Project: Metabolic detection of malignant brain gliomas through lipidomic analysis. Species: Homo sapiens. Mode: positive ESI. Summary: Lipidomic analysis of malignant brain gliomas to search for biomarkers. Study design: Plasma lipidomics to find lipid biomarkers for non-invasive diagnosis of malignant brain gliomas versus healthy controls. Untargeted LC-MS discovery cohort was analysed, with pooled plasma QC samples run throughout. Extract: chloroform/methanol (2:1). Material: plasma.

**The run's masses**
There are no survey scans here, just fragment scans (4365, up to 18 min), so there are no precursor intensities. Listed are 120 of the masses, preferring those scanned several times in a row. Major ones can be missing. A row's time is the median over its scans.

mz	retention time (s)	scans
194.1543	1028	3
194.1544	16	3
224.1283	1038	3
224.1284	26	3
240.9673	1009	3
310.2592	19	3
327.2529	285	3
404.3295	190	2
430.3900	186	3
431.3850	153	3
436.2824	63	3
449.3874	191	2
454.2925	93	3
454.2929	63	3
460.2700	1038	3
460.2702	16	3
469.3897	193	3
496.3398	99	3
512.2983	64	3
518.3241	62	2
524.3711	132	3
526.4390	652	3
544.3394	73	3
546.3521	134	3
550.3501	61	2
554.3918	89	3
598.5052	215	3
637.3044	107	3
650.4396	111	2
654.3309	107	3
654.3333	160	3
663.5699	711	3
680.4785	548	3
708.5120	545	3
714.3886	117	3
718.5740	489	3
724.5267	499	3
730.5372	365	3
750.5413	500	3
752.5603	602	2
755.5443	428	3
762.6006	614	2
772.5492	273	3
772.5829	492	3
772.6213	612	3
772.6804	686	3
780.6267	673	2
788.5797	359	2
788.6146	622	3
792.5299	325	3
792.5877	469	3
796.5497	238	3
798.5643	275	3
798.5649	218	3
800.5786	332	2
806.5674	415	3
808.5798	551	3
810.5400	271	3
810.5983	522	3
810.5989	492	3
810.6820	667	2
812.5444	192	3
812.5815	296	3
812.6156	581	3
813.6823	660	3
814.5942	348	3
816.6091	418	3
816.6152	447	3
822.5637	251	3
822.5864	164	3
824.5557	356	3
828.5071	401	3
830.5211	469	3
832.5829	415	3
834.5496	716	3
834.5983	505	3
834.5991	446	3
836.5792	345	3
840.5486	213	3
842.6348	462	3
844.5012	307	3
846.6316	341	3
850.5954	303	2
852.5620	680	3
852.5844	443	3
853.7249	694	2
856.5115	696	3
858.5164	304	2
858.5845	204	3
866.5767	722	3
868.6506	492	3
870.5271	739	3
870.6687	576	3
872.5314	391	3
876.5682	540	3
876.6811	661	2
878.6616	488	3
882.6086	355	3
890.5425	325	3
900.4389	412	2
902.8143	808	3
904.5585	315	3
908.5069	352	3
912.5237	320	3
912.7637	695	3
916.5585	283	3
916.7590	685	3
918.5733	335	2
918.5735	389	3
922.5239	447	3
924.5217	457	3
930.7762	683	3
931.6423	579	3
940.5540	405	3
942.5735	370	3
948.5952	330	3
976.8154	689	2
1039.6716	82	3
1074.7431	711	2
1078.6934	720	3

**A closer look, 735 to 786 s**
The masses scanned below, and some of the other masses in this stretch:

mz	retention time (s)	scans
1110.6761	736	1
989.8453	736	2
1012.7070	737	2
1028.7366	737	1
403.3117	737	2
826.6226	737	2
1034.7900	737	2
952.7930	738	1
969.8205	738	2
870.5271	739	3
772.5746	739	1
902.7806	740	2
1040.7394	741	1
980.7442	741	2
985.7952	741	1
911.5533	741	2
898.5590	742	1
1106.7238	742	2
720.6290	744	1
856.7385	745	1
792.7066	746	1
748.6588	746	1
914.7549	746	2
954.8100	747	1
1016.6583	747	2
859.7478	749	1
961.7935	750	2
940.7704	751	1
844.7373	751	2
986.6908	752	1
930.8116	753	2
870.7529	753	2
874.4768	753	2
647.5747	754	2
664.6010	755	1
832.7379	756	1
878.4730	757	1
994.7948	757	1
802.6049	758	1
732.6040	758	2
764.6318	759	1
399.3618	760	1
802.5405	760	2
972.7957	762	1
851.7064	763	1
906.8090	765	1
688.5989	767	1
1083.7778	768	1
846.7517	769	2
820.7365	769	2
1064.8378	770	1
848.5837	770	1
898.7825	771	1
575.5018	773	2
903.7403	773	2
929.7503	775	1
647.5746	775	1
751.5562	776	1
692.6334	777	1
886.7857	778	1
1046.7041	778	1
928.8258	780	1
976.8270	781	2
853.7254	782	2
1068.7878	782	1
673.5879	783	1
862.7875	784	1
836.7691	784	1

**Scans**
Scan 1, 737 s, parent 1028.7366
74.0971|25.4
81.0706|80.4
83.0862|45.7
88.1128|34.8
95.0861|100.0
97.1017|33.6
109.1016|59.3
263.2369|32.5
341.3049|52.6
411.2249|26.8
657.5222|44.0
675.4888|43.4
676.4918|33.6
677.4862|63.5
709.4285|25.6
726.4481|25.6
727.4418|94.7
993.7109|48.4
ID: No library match. No confident formula. Low-mass fragments fit 109.1016 C8H13+, 97.1017 C7H13+, 95.0861 C7H11+, 88.1128 C5H14N+, 83.0862 C6H11+, 81.0706 C6H9+, 74.0971 C4H12N+.

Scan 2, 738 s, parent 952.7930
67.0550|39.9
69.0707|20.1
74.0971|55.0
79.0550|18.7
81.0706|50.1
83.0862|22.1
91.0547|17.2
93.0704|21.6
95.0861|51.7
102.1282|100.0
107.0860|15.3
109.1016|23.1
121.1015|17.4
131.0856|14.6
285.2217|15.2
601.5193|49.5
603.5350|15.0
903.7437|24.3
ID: Best ion formula, uncertain: C58H107NNaO7+. Another ion of the same compound would help confirm this.
Fragment ions: 67.0550: C5H7+; 69.0707: C5H9+; 74.0971: C4H12N+; 79.0550: C6H7+; 81.0706: C6H9+; 83.0862: C6H11+; 91.0547: C7H7+; 93.0704: C7H9+; 95.0861: C7H11+; 102.1282: C6H16N+; 107.0860: C8H11+; 109.1016: C8H13+; 121.1015: C9H13+; 131.0856: C10H11+

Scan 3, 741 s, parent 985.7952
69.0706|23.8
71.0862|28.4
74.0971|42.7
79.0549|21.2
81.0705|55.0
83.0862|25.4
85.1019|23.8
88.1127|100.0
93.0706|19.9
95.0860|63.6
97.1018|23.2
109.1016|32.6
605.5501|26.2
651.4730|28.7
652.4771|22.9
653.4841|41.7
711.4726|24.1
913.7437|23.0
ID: Composition C63H105N2O6+; not identified further. Another ion of the same compound would help confirm this.
Fragment ions: 69.0706: C5H9+; 71.0862: C5H11+; 74.0971: C4H12N+; 79.0549: C6H7+; 81.0705: C6H9+; 83.0862: C6H11+; 85.1019: C6H13+; 88.1127: C5H14N+; 93.0706: C7H9+; 95.0860: C7H11+; 97.1018: C7H13+; 109.1016: C8H13+; 651.4730: C40H63N2O5+; 652.4771: C41H64O6+•; 913.7437: C59H97N2O5+ loss of C4H8O

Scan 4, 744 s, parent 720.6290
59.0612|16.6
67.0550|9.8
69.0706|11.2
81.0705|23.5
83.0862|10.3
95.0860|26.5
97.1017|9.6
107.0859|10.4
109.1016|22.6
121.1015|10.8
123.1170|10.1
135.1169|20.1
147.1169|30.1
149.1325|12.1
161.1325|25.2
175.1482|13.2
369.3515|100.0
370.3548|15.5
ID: C48H82NO3+; most likely C48H78O3 as [M+NH4]+. No structure assigned. Class: Steroids and steroid derivatives.
Fragment ions: 67.0550: C5H7+; 69.0706: C5H9+; 81.0705: C6H9+; 83.0862: C6H11+; 95.0860: C7H11+; 97.1017: C7H13+; 107.0859: C8H11+; 109.1016: C8H13+; 121.1015: C9H13+; 123.1170: C9H15+; 135.1169: C10H15+; 147.1169: C11H15+; 149.1325: C11H17+; 161.1325: C12H17+; 175.1482: C13H19+; 369.3515: C27H45+

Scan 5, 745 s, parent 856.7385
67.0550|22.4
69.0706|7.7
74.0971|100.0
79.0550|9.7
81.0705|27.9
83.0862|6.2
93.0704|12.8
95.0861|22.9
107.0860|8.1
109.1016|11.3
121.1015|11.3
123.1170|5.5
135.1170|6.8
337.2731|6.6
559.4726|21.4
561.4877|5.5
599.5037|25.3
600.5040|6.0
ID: Composition C54H98NO6+; not identified further. A better scan would help confirm this.
Fragment ions: 67.0550: C5H7+; 69.0706: C5H9+; 79.0550: C6H7+; 81.0705: C6H9+; 83.0862: C6H11+; 93.0704: C7H9+; 95.0861: C7H11+; 107.0860: C8H11+; 109.1016: C8H13+; 121.1015: C9H13+; 123.1170: C9H15+; 135.1170: C10H15+; 337.2731: C21H37O3+; 559.4726: C36H63O4+; 561.4877: C36H65O4+; 599.5037: C39H67O4+; 600.5040: C38H66NO4+

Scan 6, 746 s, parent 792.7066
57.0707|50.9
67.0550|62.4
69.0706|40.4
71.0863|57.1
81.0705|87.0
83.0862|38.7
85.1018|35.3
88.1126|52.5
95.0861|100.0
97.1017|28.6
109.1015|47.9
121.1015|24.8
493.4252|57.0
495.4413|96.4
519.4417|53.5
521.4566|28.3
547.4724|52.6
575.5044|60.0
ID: Composition C49H94NO6+; not identified further. Class: Glycerolipids.
Fragment ions: 57.0707: C4H9+; 67.0550: C5H7+; 69.0706: C5H9+; 71.0863: C5H11+; 81.0705: C6H9+; 83.0862: C6H11+; 85.1018: C6H13+; 95.0861: C7H11+; 97.1017: C7H13+; 109.1015: C8H13+; 121.1015: C9H13+; 493.4252: C31H57O4+; 495.4413: C31H59O4+; 519.4417: C33H59O4+; 521.4566: C33H61O4+; 547.4724: C35H63O4+; 575.5044: C37H67O4+

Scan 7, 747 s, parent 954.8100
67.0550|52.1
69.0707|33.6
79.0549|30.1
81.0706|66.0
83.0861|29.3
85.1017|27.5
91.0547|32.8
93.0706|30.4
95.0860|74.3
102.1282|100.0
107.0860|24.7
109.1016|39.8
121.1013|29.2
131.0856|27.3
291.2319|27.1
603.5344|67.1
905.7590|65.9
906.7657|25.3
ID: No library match. No confident formula. Low-mass fragments fit 131.0856 C10H11+, 121.1013 C9H13+, 109.1016 C8H13+, 107.0860 C8H11+, 102.1282 C6H16N+, 95.0860 C7H11+, 93.0706 C7H9+, 91.0547 C7H7+, 85.1017 C6H13+, 83.0861 C6H11+, 81.0706 C6H9+, 79.0549 C6H7+, 69.0707 C5H9+, 67.0550 C5H7+.

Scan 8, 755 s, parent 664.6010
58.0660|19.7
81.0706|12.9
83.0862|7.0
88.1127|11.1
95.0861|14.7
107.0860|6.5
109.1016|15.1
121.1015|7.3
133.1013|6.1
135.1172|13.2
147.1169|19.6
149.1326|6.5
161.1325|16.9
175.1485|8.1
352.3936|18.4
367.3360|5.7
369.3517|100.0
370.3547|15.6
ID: Composition C45H78NO2+; not identified further. Class: Steroids and steroid derivatives.
Fragment ions: 81.0706: C6H9+; 83.0862: C6H11+; 95.0861: C7H11+; 107.0860: C8H11+; 109.1016: C8H13+; 121.1015: C9H13+; 133.1013: C10H13+; 135.1172: C10H15+; 147.1169: C11H15+; 149.1326: C11H17+; 161.1325: C12H17+; 175.1485: C13H19+; 352.3936: C24H50N+; 367.3360: C27H43+; 369.3517: C27H45+

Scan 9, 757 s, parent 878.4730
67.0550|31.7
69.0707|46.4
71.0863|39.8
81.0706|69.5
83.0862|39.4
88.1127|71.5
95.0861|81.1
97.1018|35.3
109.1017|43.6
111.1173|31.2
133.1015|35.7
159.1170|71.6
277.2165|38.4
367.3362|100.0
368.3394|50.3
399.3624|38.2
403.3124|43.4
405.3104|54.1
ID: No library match. No confident formula. Low-mass fragments fit 159.1170 C12H15+, 133.1015 C10H13+, 111.1173 C8H15+, 109.1017 C8H13+, 97.1018 C7H13+, 95.0861 C7H11+, 88.1127 C5H14N+, 83.0862 C6H11+, 81.0706 C6H9+, 71.0863 C5H11+, 69.0707 C5H9+, 67.0550 C5H7+.

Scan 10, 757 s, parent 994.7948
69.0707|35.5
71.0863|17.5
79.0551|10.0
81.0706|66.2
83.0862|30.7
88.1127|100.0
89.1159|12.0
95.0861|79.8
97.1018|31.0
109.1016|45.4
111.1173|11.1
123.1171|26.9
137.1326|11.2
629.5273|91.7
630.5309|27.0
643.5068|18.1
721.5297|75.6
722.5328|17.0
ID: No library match. No confident formula. Low-mass fragments fit 137.1326 C10H17+, 123.1171 C9H15+, 111.1173 C8H15+, 109.1016 C8H13+, 97.1018 C7H13+, 95.0861 C7H11+, 88.1127 C5H14N+, 83.0862 C6H11+, 81.0706 C6H9+, 79.0551 C6H7+, 71.0863 C5H11+, 69.0707 C5H9+.

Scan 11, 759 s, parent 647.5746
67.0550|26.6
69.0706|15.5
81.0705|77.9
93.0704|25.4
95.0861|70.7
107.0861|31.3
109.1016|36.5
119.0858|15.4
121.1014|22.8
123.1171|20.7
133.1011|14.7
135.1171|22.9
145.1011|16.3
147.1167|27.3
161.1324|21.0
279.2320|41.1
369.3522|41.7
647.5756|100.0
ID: A weak lead: CE 18:3, C45H74O2, [M+H]+.
Fragment ions: 67.0550: C5H7+; 69.0706: C5H9+; 81.0705: C6H9+; 93.0704: C7H9+; 95.0861: C7H11+; 107.0861: C8H11+; 109.1016: C8H13+; 119.0858: C9H11+; 121.1014: C9H13+; 123.1171: C9H15+; 133.1011: C10H13+; 135.1171: C10H15+; 145.1011: C11H13+; 147.1167: C11H15+; 161.1324: C12H17+; 279.2320: C18H31O2+; 369.3522: C27H45+; 647.5756: C45H75O2+ precursor

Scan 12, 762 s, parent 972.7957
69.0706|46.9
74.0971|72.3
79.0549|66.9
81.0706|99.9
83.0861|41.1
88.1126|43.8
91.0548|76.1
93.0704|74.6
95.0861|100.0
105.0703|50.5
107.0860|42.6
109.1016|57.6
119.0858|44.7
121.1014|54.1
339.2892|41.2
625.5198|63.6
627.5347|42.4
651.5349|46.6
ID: Composition C63H106NO6+; not identified further. Class: Glycerolipids.
Fragment ions: 69.0706: C5H9+; 79.0549: C6H7+; 81.0706: C6H9+; 83.0861: C6H11+; 91.0548: C7H7+; 93.0704: C7H9+; 95.0861: C7H11+; 105.0703: C8H9+; 107.0860: C8H11+; 109.1016: C8H13+; 119.0858: C9H11+; 121.1014: C9H13+; 339.2892: C21H39O3+; 625.5198: C41H69O4+; 627.5347: C41H71O4+; 651.5349: C43H71O4+

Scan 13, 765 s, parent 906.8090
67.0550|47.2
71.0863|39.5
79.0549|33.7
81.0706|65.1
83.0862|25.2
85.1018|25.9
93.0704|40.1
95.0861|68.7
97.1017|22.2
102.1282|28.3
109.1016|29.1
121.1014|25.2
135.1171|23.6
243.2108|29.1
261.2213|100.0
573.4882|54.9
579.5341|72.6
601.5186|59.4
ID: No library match. No confident formula. Low-mass fragments fit 135.1171 C10H15+, 121.1014 C9H13+, 109.1016 C8H13+, 102.1282 C6H16N+, 97.1017 C7H13+, 95.0861 C7H11+, 93.0704 C7H9+, 85.1018 C6H13+, 83.0862 C6H11+, 81.0706 C6H9+, 79.0549 C6H7+, 71.0863 C5H11+, 67.0550 C5H7+.

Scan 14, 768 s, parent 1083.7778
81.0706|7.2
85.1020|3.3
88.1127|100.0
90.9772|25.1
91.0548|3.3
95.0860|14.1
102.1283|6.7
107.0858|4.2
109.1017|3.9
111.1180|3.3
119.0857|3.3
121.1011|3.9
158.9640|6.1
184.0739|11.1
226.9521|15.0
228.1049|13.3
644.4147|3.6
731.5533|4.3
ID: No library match. No confident formula. Low-mass fragments fit 102.1283 C6H16N+, 95.0860 C7H11+, 88.1127 C5H14N+, 81.0706 C6H9+.

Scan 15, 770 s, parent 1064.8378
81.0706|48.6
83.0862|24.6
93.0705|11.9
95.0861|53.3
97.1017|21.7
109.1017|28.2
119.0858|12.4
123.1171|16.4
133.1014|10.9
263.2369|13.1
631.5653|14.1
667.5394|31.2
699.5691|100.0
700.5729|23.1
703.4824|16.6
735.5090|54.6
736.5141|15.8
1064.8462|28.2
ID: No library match. No confident formula. Low-mass fragments fit 133.1014 C10H13+, 123.1171 C9H15+, 119.0858 C9H11+, 109.1017 C8H13+, 97.1017 C7H13+, 95.0861 C7H11+, 93.0705 C7H9+, 83.0862 C6H11+, 81.0706 C6H9+.

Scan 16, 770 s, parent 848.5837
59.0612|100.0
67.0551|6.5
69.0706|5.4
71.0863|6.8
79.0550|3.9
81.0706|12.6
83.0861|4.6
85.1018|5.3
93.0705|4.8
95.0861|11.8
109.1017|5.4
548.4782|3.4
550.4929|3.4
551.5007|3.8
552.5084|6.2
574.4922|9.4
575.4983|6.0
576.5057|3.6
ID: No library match. No confident formula. Low-mass fragments fit 109.1017 C8H13+, 95.0861 C7H11+, 85.1018 C6H13+, 81.0706 C6H9+, 71.0863 C5H11+, 69.0706 C5H9+, 67.0551 C5H7+, 59.0612 C2H7N2+.

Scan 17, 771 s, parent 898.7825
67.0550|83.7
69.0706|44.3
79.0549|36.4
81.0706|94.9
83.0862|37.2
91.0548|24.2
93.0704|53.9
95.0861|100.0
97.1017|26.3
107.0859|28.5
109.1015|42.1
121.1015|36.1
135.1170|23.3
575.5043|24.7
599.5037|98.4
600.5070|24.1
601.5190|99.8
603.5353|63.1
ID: Composition C57H104NO6+; not identified further. Class: Glycerolipids.
Fragment ions: 67.0550: C5H7+; 69.0706: C5H9+; 79.0549: C6H7+; 81.0706: C6H9+; 83.0862: C6H11+; 91.0548: C7H7+; 93.0704: C7H9+; 95.0861: C7H11+; 97.1017: C7H13+; 107.0859: C8H11+; 109.1015: C8H13+; 121.1015: C9H13+; 135.1170: C10H15+; 575.5043: C37H67O4+; 599.5037: C39H67O4+; 601.5190: C39H69O4+; 603.5353: C39H71O4+

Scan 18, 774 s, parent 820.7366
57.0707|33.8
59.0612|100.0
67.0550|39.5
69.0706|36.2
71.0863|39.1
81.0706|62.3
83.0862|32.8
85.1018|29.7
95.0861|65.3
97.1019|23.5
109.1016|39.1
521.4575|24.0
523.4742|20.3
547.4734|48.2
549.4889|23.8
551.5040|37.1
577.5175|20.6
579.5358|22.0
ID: Composition C51H98NO6+; not identified further. Class: Glycerolipids.
Fragment ions: 57.0707: C4H9+; 67.0550: C5H7+; 69.0706: C5H9+; 71.0863: C5H11+; 81.0706: C6H9+; 83.0862: C6H11+; 85.1018: C6H13+; 95.0861: C7H11+; 97.1019: C7H13+; 109.1016: C8H13+; 521.4575: C33H61O4+; 523.4742: C33H63O4+; 547.4734: C35H63O4+; 549.4889: C35H65O4+; 551.5040: C35H67O4+; 577.5175: C37H69O4+; 579.5358: C37H71O4+

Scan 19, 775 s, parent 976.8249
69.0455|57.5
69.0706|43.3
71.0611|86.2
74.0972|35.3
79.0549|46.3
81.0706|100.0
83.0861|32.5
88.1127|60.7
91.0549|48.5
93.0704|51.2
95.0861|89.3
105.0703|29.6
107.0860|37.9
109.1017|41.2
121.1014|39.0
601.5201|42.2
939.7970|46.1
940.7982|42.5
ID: Best ion formula, uncertain: C63H110NO6+. A better scan would help confirm this.
Fragment ions: 69.0706: C5H9+; 79.0549: C6H7+; 81.0706: C6H9+; 83.0861: C6H11+; 91.0549: C7H7+; 93.0704: C7H9+; 95.0861: C7H11+; 105.0703: C8H9+; 107.0860: C8H11+; 109.1017: C8H13+; 121.1014: C9H13+; 601.5201: C39H69O4+; 940.7982: C63H104O5+•

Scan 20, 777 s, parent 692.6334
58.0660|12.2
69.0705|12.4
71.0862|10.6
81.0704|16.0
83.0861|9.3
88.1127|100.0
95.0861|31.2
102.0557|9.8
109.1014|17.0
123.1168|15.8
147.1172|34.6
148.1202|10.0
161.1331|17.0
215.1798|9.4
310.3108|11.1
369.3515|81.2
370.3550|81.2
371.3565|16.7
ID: Composition C47H82NO2+; not identified further. Class: Steroids and steroid derivatives.
Fragment ions: 69.0705: C5H9+; 71.0862: C5H11+; 81.0704: C6H9+; 83.0861: C6H11+; 95.0861: C7H11+; 109.1014: C8H13+; 123.1168: C9H15+; 147.1172: C11H15+; 161.1331: C12H17+; 215.1798: C16H23+; 310.3108: C20H40NO+; 369.3515: C27H45+

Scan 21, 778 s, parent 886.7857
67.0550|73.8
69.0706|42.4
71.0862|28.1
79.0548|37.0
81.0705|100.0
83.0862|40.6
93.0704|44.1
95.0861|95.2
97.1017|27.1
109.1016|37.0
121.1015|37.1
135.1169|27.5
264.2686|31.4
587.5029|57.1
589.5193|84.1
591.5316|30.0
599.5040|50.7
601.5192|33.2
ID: Composition C56H104NO6+; not identified further. Class: Glycerolipids.
Fragment ions: 67.0550: C5H7+; 69.0706: C5H9+; 71.0862: C5H11+; 79.0548: C6H7+; 81.0705: C6H9+; 83.0862: C6H11+; 93.0704: C7H9+; 95.0861: C7H11+; 97.1017: C7H13+; 109.1016: C8H13+; 121.1015: C9H13+; 135.1169: C10H15+; 264.2686: C18H34N+; 587.5029: C38H67O4+; 589.5193: C38H69O4+; 599.5040: C39H67O4+; 601.5192: C39H69O4+

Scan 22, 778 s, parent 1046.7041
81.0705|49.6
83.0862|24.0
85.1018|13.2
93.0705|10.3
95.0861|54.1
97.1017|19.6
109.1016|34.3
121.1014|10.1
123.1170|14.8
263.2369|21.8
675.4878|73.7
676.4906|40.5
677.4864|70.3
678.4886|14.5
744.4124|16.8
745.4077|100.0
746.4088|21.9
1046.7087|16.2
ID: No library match. No confident formula. Low-mass fragments fit 123.1170 C9H15+, 121.1014 C9H13+, 109.1016 C8H13+, 97.1017 C7H13+, 95.0861 C7H11+, 93.0705 C7H9+, 85.1018 C6H13+, 83.0862 C6H11+, 81.0705 C6H9+.

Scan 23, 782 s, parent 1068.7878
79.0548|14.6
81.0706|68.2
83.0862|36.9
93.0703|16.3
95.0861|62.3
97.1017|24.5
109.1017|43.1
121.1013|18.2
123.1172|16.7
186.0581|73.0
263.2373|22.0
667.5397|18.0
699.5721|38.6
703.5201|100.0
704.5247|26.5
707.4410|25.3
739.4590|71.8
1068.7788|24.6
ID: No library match. No confident formula. Low-mass fragments fit 123.1172 C9H15+, 121.1013 C9H13+, 109.1017 C8H13+, 97.1017 C7H13+, 95.0861 C7H11+, 93.0703 C7H9+, 83.0862 C6H11+, 81.0706 C6H9+, 79.0548 C6H7+.

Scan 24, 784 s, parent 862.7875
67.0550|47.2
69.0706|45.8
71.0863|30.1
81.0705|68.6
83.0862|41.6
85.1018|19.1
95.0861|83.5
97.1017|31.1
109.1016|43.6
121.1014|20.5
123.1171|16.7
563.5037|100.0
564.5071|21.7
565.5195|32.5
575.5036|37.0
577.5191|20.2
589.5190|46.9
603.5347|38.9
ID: Level 3: TG 51:2 | C54H100O6 | [M+NH4]+.
Fragment ions: 67.0550: C5H7+; 69.0706: C5H9+; 71.0863: C5H11+; 81.0705: C6H9+; 83.0862: C6H11+; 85.1018: C6H13+; 95.0861: C7H11+; 97.1017: C7H13+; 109.1016: C8H13+; 121.1014: C9H13+; 123.1171: C9H15+; 563.5037: C36H67O4+; 565.5195: C36H69O4+; 575.5036: C37H67O4+; 577.5191: C37H69O4+; 589.5190: C38H69O4+; 603.5347: C39H71O4+

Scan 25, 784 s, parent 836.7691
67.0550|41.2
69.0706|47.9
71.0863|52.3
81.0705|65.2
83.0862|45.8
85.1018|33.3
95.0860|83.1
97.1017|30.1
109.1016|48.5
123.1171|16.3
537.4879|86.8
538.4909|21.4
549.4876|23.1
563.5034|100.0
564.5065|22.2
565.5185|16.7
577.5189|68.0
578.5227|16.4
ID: [M+NH4]+ of TG 49:1, C52H98O6 (rule-based lipid annotation). Only the total of carbons and double bonds is known.
Fragment ions: 67.0550: C5H7+; 69.0706: C5H9+; 71.0863: C5H11+; 81.0705: C6H9+; 83.0862: C6H11+; 85.1018: C6H13+; 95.0860: C7H11+; 97.1017: C7H13+; 109.1016: C8H13+; 123.1171: C9H15+; 537.4879: C34H65O4+; 549.4876: C35H65O4+; 563.5034: C36H67O4+; 565.5185: C36H69O4+; 577.5189: C37H69O4+

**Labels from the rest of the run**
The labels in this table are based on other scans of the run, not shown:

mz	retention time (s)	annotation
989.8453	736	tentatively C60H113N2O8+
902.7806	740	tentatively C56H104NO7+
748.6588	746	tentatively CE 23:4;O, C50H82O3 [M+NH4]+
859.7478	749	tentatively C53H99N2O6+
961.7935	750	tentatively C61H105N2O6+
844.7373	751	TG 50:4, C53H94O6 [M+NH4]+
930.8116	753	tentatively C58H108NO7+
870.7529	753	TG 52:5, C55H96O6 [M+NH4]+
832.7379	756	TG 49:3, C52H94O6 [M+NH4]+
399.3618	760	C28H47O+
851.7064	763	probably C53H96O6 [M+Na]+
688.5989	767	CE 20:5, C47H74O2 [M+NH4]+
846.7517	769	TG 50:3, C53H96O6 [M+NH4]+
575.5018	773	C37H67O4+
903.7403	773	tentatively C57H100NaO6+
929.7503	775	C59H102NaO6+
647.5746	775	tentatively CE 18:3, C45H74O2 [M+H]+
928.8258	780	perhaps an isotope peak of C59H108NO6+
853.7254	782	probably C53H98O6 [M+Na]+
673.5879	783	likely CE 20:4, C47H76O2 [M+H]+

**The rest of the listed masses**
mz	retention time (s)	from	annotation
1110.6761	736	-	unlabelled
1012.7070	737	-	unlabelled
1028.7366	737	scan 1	unlabelled
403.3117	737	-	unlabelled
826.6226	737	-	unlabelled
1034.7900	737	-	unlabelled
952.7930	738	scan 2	tentatively C58H107NNaO7+
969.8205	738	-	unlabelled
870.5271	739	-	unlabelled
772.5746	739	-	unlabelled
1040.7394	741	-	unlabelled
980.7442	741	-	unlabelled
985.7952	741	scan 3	probably C63H105N2O6+
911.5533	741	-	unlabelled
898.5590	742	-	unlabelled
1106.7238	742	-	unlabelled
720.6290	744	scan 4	probably C48H78O3 [M+NH4]+
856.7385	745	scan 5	probably C54H98NO6+
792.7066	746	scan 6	C49H94NO6+
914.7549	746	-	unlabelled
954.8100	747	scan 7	unlabelled
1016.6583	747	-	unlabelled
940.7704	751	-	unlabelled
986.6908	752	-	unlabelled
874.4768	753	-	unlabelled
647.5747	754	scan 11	tentatively CE 18:3, C45H74O2 [M+H]+
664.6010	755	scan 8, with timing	probably [M+NH4]+ of the molecule that gives 647.5747 (tentatively CE 18:3)
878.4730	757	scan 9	unlabelled
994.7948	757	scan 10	unlabelled
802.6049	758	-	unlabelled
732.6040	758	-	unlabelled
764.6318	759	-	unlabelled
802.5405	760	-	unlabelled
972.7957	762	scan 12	C63H106NO6+
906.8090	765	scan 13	unlabelled
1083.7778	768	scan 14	unlabelled
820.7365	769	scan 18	C51H98NO6+
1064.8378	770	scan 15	unlabelled
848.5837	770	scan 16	unlabelled
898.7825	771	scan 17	C57H104NO6+
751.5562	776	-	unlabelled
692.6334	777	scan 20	C47H82NO2+
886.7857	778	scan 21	C56H104NO6+
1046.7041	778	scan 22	unlabelled
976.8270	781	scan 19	tentatively C63H110NO6+
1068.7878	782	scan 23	unlabelled
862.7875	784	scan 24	TG 51:2, C54H100O6 [M+NH4]+
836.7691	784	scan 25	TG 49:1, C52H98O6 [M+NH4]+

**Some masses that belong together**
- At 754 s, 2 masses probably come from one molecule, tentatively CE 18:3 (C45H74O2): 647.5747 [M+H]+ and 664.6010 [M+NH4]+.